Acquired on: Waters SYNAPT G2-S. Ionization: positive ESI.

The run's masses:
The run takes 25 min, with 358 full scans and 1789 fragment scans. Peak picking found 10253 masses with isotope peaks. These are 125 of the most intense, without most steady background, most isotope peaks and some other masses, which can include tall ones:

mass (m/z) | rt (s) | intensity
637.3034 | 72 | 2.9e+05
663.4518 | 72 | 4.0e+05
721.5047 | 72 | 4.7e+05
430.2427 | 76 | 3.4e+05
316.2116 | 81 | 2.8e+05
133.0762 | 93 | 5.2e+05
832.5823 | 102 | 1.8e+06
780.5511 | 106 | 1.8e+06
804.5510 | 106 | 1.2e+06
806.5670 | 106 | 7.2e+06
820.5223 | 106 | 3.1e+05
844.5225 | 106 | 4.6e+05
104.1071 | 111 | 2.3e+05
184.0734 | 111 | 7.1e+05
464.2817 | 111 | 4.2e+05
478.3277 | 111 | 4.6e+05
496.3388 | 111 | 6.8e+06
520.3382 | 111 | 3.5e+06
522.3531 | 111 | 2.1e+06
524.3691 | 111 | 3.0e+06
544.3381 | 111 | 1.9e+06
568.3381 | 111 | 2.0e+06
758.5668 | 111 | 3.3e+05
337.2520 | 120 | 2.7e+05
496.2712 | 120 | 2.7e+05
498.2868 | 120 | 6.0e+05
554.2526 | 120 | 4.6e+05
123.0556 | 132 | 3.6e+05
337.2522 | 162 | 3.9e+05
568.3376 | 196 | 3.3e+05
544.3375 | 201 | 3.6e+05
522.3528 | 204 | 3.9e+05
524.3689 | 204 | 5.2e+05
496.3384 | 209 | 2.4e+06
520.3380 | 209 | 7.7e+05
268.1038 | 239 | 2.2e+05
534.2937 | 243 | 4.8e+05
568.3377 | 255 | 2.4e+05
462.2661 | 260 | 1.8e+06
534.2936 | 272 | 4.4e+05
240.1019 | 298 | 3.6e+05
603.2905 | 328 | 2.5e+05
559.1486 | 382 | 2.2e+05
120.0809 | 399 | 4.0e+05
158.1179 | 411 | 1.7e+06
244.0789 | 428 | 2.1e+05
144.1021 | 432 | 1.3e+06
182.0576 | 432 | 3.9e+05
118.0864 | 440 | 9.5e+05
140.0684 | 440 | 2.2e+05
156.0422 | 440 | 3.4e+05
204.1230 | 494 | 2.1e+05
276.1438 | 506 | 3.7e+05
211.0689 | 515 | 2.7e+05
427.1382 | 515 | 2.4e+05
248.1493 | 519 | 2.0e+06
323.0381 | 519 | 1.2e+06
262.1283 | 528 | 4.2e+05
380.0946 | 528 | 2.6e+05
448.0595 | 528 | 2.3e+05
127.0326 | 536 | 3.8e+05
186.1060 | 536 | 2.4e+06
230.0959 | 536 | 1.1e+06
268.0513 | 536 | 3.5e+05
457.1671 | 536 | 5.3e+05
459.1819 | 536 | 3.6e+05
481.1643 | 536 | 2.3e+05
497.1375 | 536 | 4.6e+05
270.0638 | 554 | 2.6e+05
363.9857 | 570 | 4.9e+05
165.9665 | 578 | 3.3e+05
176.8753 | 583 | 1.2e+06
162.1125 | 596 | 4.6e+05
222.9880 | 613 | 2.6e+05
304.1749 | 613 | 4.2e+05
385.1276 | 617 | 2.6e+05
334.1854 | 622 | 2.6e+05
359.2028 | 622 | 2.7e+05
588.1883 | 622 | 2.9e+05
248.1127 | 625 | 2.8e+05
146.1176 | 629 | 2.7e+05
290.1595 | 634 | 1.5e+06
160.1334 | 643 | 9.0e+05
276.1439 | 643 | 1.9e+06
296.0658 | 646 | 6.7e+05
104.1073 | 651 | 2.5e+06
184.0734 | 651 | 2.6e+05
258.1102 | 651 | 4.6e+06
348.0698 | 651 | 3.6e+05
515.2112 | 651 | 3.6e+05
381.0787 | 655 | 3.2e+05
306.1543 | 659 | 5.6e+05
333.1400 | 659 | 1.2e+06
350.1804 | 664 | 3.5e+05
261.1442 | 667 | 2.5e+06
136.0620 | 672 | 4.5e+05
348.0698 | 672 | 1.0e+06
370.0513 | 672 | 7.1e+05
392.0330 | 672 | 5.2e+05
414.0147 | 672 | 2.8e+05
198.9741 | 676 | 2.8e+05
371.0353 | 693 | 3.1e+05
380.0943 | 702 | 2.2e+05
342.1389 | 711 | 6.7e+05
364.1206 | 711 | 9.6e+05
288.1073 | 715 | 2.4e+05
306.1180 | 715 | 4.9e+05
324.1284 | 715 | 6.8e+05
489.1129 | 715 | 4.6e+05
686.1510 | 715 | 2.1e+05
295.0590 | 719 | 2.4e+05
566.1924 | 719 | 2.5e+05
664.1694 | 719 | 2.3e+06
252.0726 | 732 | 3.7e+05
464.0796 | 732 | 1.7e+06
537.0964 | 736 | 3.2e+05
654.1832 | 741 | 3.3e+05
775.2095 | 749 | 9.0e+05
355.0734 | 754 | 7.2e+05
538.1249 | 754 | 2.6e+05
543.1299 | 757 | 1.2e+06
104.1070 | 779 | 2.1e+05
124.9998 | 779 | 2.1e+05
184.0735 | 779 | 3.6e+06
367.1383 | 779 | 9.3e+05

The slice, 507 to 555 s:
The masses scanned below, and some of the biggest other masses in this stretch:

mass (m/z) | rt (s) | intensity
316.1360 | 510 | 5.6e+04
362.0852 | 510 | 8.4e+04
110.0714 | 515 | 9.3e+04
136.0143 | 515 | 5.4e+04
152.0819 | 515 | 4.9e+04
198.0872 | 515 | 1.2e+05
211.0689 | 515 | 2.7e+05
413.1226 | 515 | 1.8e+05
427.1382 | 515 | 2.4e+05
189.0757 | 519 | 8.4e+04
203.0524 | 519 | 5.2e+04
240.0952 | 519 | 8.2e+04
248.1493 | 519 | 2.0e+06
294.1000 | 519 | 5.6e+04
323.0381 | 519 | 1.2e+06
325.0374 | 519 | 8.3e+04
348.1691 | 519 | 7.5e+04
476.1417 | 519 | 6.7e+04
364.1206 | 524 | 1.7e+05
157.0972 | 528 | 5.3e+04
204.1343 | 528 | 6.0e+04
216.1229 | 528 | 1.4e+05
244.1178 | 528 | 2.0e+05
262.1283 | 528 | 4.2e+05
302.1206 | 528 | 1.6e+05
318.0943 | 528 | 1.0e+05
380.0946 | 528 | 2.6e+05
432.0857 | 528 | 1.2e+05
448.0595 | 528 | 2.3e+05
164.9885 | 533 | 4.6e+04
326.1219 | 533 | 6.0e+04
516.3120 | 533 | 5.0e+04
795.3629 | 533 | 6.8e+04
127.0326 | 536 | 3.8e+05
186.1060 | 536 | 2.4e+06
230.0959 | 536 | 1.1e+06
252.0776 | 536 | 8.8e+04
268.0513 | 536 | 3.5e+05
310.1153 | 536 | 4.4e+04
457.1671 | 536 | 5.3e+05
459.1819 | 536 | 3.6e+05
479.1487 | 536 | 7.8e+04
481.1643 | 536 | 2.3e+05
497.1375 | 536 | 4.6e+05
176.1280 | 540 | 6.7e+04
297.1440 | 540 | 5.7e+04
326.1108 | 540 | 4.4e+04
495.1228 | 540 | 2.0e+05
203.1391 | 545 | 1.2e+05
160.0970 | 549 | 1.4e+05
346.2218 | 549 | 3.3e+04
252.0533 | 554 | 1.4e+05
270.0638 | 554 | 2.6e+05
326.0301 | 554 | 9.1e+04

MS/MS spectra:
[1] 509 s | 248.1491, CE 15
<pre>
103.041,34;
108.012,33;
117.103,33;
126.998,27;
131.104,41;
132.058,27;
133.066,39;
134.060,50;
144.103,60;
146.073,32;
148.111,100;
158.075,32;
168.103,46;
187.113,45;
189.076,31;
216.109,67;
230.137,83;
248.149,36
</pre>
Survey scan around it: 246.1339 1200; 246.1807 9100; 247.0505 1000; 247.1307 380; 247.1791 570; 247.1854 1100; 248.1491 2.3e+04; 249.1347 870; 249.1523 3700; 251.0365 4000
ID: Ion formula probably C11H22NO5+. A better scan would help confirm this.

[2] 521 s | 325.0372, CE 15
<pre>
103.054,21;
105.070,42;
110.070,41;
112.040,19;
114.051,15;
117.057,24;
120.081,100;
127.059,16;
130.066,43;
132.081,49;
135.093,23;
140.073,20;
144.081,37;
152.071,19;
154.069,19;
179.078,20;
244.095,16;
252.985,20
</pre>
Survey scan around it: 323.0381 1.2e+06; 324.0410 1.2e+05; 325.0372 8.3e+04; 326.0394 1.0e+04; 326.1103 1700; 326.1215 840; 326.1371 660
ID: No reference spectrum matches. No formula scored well. Low-mass fragments fit 120.081 C8H10N+, 112.040 C5H6NO2+, 105.070 C8H9+, 103.054 C8H7+.

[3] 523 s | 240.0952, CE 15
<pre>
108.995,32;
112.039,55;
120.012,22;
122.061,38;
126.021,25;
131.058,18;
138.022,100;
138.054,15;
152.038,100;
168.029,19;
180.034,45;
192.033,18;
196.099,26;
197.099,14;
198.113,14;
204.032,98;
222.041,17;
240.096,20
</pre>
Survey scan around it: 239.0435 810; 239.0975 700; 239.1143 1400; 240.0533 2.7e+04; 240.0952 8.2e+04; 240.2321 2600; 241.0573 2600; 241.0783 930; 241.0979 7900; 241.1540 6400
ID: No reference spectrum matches. No formula scored well. Low-mass fragments fit 112.039 C5H6NO2+.

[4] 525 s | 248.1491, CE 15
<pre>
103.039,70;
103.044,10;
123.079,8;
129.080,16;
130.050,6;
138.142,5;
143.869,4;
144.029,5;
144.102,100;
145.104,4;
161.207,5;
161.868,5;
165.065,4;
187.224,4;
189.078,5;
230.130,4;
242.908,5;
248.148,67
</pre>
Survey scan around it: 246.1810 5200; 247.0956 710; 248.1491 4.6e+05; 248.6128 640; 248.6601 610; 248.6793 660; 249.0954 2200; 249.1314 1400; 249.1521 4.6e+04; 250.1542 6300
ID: Tentatively the lipid CAR 4:0;O (C11H21NO5, [M+H]+). A better scan would help confirm this. (p = 0.54).
Assigned peaks:
103.039 = C4H7O3+
130.050 = C5H8NO3+
144.102 = C7H14NO2+
248.148 = C11H22NO5+ precursor

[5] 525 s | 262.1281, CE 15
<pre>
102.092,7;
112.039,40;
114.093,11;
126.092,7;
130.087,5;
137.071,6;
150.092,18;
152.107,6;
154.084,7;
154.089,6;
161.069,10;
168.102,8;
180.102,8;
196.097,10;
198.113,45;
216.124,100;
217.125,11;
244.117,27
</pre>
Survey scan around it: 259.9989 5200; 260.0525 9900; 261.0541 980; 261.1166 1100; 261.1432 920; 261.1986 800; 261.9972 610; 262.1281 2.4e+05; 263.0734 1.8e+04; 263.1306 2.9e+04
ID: Ion formula C11H20NO6+; adduct and structure open. (p = 0.99). Likely class: Carboxylic acids and derivatives.
Assigned peaks:
102.092 = C5H12NO+
112.039 = C5H6NO2+
126.092 = C7H12NO+
130.087 = C6H12NO2+
150.092 = C9H12NO+
152.107 = C9H14NO+
168.102 = C9H14NO2+ (loss of C2H6O4)
180.102 = C10H14NO2+
196.097 = C10H14NO3+
198.113 = C10H16NO3+ (loss of CH2O2 + H2O)
216.124 = C10H18NO4+ (loss of CH2O2)
244.117 = C11H18NO5+ (loss of H2O)

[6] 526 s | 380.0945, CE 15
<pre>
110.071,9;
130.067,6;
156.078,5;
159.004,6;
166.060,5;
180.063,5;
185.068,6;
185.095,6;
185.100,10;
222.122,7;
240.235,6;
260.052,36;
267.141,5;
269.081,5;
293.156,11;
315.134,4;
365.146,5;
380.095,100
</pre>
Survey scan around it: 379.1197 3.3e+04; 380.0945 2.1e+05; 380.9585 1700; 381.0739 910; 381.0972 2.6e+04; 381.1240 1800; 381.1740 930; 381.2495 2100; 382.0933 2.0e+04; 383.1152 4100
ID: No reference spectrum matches. No formula scored well. Low-mass fragments fit 110.071 C5H8N3+.

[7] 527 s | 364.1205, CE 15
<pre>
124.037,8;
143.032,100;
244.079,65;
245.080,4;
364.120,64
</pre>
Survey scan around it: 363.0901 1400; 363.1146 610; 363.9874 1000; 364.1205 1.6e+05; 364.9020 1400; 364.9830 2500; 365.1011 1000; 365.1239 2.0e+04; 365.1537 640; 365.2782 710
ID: C12H23NNaO10+; most likely C12H23NO10 as [M+Na]+. No structure assigned. (p = 0.98).
Assigned peaks:
124.037 = C4H7NNaO2+
143.032 = C4H8NaO4+
244.079 = C8H15NNaO6+
364.120 = C12H23NNaO10+ precursor

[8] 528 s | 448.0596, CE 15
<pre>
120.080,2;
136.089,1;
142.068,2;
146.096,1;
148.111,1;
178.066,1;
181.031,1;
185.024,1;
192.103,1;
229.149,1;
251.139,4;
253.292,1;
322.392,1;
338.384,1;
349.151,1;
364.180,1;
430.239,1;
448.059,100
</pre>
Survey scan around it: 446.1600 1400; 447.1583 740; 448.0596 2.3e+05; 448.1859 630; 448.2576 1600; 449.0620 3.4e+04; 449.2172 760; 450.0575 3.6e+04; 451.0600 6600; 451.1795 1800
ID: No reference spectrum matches. No formula scored well. Low-mass fragments fit 148.111 C10H14N+, 146.096 C10H12N+, 120.080 C8H10N+.

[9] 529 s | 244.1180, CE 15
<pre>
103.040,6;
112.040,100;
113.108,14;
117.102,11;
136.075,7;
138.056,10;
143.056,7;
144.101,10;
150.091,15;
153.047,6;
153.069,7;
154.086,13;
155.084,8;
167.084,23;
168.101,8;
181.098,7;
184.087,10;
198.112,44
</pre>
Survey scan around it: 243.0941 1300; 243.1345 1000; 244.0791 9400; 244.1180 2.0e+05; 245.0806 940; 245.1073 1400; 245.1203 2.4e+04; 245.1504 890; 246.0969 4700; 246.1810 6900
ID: Elutes with scan 5, whose fragments include this mass, so it may be a piece formed before the scan. Without that clue: Ion formula probably C11H18NO5+. A better scan would help confirm this. (p = 0.78).
Assigned peaks:
112.040 = C5H6NO2+
136.075 = C8H10NO+
138.056 = C7H8NO2+
144.101 = C7H14NO2+
150.091 = C9H12NO+ (loss of C2H6O4)
154.086 = C8H12NO2+ (loss of C3H6O3)
198.112 = C10H16NO3+ (loss of CH2O2)

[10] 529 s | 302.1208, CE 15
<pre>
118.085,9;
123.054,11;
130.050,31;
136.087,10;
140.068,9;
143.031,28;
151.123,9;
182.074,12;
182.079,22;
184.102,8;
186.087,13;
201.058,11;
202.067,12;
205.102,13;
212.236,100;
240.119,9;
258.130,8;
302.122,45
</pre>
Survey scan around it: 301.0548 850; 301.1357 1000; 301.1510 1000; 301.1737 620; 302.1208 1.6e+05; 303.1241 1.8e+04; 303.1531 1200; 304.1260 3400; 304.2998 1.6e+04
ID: Ion formula probably C11H21NNaO7+. A better scan would help confirm this.

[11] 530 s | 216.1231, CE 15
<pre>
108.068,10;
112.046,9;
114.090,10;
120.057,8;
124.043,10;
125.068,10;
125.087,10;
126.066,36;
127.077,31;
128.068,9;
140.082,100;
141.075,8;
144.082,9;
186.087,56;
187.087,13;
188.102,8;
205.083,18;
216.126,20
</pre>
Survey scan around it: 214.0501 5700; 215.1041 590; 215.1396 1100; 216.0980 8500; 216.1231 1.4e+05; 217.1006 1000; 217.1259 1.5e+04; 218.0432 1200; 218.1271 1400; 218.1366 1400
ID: Ion formula probably C10H18NO4+. A better scan would help confirm this.

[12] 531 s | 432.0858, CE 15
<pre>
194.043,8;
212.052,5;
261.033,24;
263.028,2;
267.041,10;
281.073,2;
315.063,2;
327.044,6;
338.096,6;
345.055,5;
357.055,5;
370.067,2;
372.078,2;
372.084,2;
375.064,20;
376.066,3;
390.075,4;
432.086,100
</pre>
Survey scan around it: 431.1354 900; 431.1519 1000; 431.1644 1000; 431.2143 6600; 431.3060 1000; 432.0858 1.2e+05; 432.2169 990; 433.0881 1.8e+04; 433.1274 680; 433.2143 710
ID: C14H23N3NaO7S2+; most likely C14H23N3O7S2 as [M+Na]+. No structure assigned. (p = 0.93).
Assigned peaks:
267.041 = C9H12N2NaO4S+
281.073 = C10H14N2NaO6+
315.063 = C10H16N2NaO6S+
327.044 = C11H16N2NaO4S2+
345.055 = C11H18N2NaO5S2+ (loss of C3H5NO2)
357.055 = C12H18N2NaO5S2+ (loss of C2H5NO2)
370.067 = C12H17N3NaO7S+ (loss of C2H6S)
372.084 = C12H19N3NaO7S+ (loss of C2H4S)
375.064 = C12H20N2NaO6S2+ (loss of C2H3NO)
390.075 = C12H21N3NaO6S2+ (loss of C2H2O)
432.086 = C14H23N3NaO7S2+ precursor
Possible structures for C14H23N3O7S2 [M+Na]+ (probability):
CCSSCC(NC(=O)CCC(NC(C)=O)C(=O)O)C(=O)NCC(=O)O (in silico): 20%
other: 80%

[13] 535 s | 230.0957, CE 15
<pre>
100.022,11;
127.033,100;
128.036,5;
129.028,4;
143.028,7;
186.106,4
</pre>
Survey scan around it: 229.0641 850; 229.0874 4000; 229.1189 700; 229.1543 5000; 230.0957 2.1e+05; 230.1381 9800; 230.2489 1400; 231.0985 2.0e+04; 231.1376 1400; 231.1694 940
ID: Ion formula C9H16N3O2S+; adduct and structure open. (p = 0.92).
Assigned peaks:
100.022 = C4H6NS+
127.033 = C5H7N2S+
143.028 = C5H7N2OS+ (loss of C4H9NO)
186.106 = C8H16N3S+ (loss of CO2)

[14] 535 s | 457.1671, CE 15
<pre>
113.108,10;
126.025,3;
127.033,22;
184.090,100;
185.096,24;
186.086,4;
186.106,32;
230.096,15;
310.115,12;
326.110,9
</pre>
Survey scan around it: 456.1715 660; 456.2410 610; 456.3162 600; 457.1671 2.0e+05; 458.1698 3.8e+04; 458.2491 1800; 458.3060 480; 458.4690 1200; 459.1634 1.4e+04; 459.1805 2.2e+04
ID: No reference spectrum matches. Candidate ion formulas, none certain: C18H29N6O4S2+, score 0.13. Low-mass fragments fit 113.108 C6H13N2+.

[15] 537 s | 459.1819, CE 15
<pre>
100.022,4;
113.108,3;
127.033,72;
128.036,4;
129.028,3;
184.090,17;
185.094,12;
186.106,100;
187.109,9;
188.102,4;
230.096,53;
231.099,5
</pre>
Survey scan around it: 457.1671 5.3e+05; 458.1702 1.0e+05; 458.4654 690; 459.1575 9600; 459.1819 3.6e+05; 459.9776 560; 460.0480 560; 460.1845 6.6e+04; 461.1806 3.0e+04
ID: Ion formula probably C18H31N6O4S2+. (p = 0.57).
Assigned peaks:
127.033 = C5H7N2S+
184.090 = C8H14N3S+
185.094 = C11H11N3+•
186.106 = C8H16N3S+

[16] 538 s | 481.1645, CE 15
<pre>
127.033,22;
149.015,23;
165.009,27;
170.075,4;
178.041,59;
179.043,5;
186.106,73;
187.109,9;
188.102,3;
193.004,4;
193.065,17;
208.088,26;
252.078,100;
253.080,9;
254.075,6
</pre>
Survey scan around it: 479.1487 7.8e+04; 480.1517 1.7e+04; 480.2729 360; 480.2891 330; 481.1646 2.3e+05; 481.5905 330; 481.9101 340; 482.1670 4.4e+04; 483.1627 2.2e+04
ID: Appears at about the same time as scan 15, and together they fit one molecule, C18H30N6O4S2, as [M+H]+ there and [M+Na]+ here. Going by this scan only: [2M+Na]+ of C9H15N3O2S; best candidate, uncertain: Ergothioneine, C[N+](C)(C)C(Cc1cnc([S-])[nH]1)C(=O)O. This ion alone may not settle the call. (p = 0.55).
Assigned peaks:
127.033 = C5H7N2S+
149.015 = C5H6N2NaS+
165.009 = C5H6N2NaOS+
178.041 = C6H9N3NaS+
186.106 = C8H16N3S+
193.004 = C6H6N2NaO2S+

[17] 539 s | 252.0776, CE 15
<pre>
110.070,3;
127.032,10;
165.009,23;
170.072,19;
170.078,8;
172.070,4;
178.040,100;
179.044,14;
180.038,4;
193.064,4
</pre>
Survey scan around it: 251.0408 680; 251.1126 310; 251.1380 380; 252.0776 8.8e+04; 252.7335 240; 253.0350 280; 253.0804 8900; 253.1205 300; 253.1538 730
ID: Elutes with scan 16, and the two masses fit one molecule, C9H15N3O2S, as [2M+Na]+ there and [M+Na]+ here. [M+Na]+ of C9H15N3O2S; best candidate, uncertain: Ergothioneine, C[N+](C)(C)C(Cc1cnc([S-])[nH]1)C(=O)O. This ion alone may not settle the call. (p = 0.68).
Assigned peaks:
127.032 = C5H7N2S+
165.009 = C5H6N2NaOS+ (loss of C4H9NO)
170.072 = C5H13N3NaS+ (loss of C4H2O2)
178.040 = C6H9N3NaS+ (loss of C3H6O2)

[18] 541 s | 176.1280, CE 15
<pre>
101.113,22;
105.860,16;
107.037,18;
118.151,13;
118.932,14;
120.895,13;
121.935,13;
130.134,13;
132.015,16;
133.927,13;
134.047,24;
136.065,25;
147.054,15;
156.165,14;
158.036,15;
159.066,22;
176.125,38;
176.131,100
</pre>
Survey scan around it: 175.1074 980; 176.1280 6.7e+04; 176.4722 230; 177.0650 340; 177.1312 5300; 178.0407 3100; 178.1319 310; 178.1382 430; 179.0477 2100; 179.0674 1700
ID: Ion formula probably C8H18NO3+. Much of the strong signal is not assigned to this ion.

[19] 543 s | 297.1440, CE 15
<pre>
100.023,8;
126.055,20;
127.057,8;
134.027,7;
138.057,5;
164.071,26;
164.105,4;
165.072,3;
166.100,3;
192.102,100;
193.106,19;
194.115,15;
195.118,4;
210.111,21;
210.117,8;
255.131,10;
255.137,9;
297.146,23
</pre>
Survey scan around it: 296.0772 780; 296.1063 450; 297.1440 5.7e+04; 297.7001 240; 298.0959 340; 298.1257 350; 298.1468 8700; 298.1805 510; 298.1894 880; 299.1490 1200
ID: Ion formula probably C14H21N2O5+. The call may need more than this one scan. (p = 0.81).
Assigned peaks:
126.055 = C6H8NO2+
164.071 = C9H10NO2+
192.102 = C11H14NO2+
297.146 = C14H21N2O5+ precursor

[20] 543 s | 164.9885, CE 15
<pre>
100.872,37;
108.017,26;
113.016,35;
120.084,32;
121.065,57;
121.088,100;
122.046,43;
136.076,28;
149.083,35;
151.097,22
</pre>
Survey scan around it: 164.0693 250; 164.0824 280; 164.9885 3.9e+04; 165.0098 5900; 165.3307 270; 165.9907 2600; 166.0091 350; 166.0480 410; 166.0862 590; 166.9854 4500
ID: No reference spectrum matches. No formula scored well.

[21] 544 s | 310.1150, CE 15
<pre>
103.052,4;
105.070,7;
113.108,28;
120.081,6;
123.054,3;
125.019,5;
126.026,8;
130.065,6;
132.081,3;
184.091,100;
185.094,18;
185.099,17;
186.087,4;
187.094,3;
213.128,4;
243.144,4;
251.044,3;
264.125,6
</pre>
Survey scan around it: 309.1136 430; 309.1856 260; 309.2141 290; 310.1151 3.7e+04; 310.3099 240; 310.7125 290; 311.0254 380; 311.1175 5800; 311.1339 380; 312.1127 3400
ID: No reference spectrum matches. No formula scored well. Low-mass fragments fit 130.065 C9H8N+, 120.081 C8H10N+, 113.108 C6H13N2+, 105.070 C8H9+.

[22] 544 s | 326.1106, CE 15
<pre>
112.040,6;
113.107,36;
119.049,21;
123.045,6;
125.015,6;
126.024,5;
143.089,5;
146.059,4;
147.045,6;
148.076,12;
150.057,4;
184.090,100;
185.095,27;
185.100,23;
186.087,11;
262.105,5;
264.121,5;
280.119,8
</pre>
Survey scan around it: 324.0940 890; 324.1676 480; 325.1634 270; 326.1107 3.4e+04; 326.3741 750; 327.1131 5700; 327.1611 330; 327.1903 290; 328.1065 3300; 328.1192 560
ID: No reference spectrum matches. Candidate ion formulas, none certain: C15H18F2N3OS+, score 0.55; C15H15F3N3O2+, score 0.31. The first would be C15H17F2N3OS as [M+H]+. Assuming C15H18F2N3OS+: peaks explained: 264.121 C15H16F2NO+, 262.105 C15H17FNS+, 185.100 C10H17OS+, 184.090 C8H14N3S+, 148.076 C9H10NO+, 146.059 C9H8NO+, 143.089 C8H15S+, 125.015 C5H2FN2O+, 119.049 C8H7O+, 113.107 C6H13N2+.

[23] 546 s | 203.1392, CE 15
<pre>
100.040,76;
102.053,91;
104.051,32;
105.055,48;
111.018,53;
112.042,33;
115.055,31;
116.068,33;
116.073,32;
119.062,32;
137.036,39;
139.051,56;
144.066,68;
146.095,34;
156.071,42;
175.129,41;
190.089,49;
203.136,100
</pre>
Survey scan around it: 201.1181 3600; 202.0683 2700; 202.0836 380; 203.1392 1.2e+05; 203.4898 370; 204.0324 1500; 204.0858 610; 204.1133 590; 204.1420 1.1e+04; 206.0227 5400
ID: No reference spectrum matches. No formula scored well. Neutral losses: C3H9N to 144.066. Low-mass fragments fit 144.066 C6H10NO3+, 105.055 C4H9O3+.

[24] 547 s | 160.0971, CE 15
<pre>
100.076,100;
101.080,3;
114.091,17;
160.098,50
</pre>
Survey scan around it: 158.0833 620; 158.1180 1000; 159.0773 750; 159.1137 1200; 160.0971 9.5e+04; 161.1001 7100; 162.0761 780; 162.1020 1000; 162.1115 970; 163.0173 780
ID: C7H14NO3+; most likely C7H13NO3 as [M+H]+. No structure assigned. (p = 0.97).
Assigned peaks:
100.076 = C5H10NO+ (loss of C2H4O2)
114.091 = C6H12NO+ (loss of CH2O2)
160.098 = C7H14NO3+ precursor

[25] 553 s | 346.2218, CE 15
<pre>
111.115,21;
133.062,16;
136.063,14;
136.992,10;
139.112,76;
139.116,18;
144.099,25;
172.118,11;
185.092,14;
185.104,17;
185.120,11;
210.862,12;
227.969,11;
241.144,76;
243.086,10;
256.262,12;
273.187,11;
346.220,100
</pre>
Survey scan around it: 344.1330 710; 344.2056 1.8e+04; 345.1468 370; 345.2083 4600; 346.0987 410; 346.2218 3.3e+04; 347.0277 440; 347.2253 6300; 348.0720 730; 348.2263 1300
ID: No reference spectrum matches. No formula scored well. Low-mass fragments fit 172.118 C6H14N5O+.

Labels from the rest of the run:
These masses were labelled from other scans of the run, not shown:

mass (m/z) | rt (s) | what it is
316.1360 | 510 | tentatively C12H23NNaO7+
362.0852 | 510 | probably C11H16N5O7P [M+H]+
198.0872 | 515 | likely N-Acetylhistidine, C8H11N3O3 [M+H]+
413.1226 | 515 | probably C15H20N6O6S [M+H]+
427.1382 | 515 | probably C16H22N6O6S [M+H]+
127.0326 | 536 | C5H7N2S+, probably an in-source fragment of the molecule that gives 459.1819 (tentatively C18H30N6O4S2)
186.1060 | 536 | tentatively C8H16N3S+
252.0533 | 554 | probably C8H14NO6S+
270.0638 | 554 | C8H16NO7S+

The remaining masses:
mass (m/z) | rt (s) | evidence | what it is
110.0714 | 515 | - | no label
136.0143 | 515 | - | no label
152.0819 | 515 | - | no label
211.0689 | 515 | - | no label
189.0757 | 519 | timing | probably an in-source fragment of the molecule that gives 248.1493 (tentatively CAR 4:0;O)
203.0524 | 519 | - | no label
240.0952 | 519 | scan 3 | no label
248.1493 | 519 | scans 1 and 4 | tentatively CAR 4:0;O, C11H21NO5 [M+H]+
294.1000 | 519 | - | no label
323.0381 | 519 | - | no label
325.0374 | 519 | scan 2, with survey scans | probably an isotope peak of 323.0381
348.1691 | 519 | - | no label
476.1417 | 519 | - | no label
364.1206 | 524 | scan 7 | probably C12H23NO10 [M+Na]+
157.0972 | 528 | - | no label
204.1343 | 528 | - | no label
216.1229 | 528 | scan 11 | tentatively C10H18NO4+
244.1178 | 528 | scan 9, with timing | C11H18NO5+, probably an in-source fragment of the molecule that gives 262.1283 (C11H20NO6+)
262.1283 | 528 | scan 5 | C11H20NO6+
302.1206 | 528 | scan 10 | tentatively C11H21NNaO7+
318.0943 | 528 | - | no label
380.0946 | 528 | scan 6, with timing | probably [M+K]+ of the molecule that gives 364.1206 (C12H23NO10)
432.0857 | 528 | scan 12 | probably C14H23N3O7S2 [M+Na]+
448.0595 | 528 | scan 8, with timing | probably [M+K]+ of the molecule that gives 432.0857 (C14H23N3O7S2)
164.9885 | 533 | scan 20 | no label
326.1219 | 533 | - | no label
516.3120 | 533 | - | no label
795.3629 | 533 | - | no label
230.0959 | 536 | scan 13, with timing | probably [M+H]+ of the molecule that gives 252.0776 (tentatively Ergothioneine)
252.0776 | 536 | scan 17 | tentatively Ergothioneine, C9H15N3O2S [M+Na]+
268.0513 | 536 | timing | probably [M+K]+ of the molecule that gives 252.0776 (tentatively Ergothioneine)
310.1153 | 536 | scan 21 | no label
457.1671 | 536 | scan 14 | no label
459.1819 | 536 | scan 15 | tentatively C18H31N6O4S2+, which with 497.1375 and 127.0326 fits [M+H]+ of C18H30N6O4S2
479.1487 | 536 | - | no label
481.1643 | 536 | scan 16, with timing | probably [2M+Na]+ of the molecule that gives 252.0776 (tentatively Ergothioneine)
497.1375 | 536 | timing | probably [M+K]+ of the molecule that gives 459.1819 (tentatively C18H30N6O4S2)
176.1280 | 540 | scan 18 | tentatively C8H18NO3+ (the spectrum may be mixed)
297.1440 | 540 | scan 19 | tentatively C14H21N2O5+
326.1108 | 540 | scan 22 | no label
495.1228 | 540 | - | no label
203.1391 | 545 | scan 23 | no label
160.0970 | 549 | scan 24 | probably C7H13NO3 [M+H]+
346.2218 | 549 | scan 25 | no label
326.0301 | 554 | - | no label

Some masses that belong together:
- At 519 s, 2 masses probably come from one molecule, tentatively CAR 4:0;O (C11H21NO5): 248.1493 [M+H]+ and 189.0757 fragment.
- At 524 s, 2 masses probably come from one molecule, C12H23NO10: 364.1206 [M+Na]+ and 380.0946 [M+K]+.
- At 528 s, 2 masses probably come from one molecule, C14H23N3O7S2: 432.0857 [M+Na]+ and 448.0595 [M+K]+.
- At 536 s, 4 masses probably come from one molecule, tentatively Ergothioneine (C9H15N3O2S): 252.0776 [M+Na]+, 230.0959 [M+H]+, 268.0513 [M+K]+ and 481.1643 [2M+Na]+.
- At 536 s, 3 masses probably come from one molecule, C18H30N6O4S2: 459.1819 [M+H]+, 497.1375 [M+K]+ and 127.0326 fragment.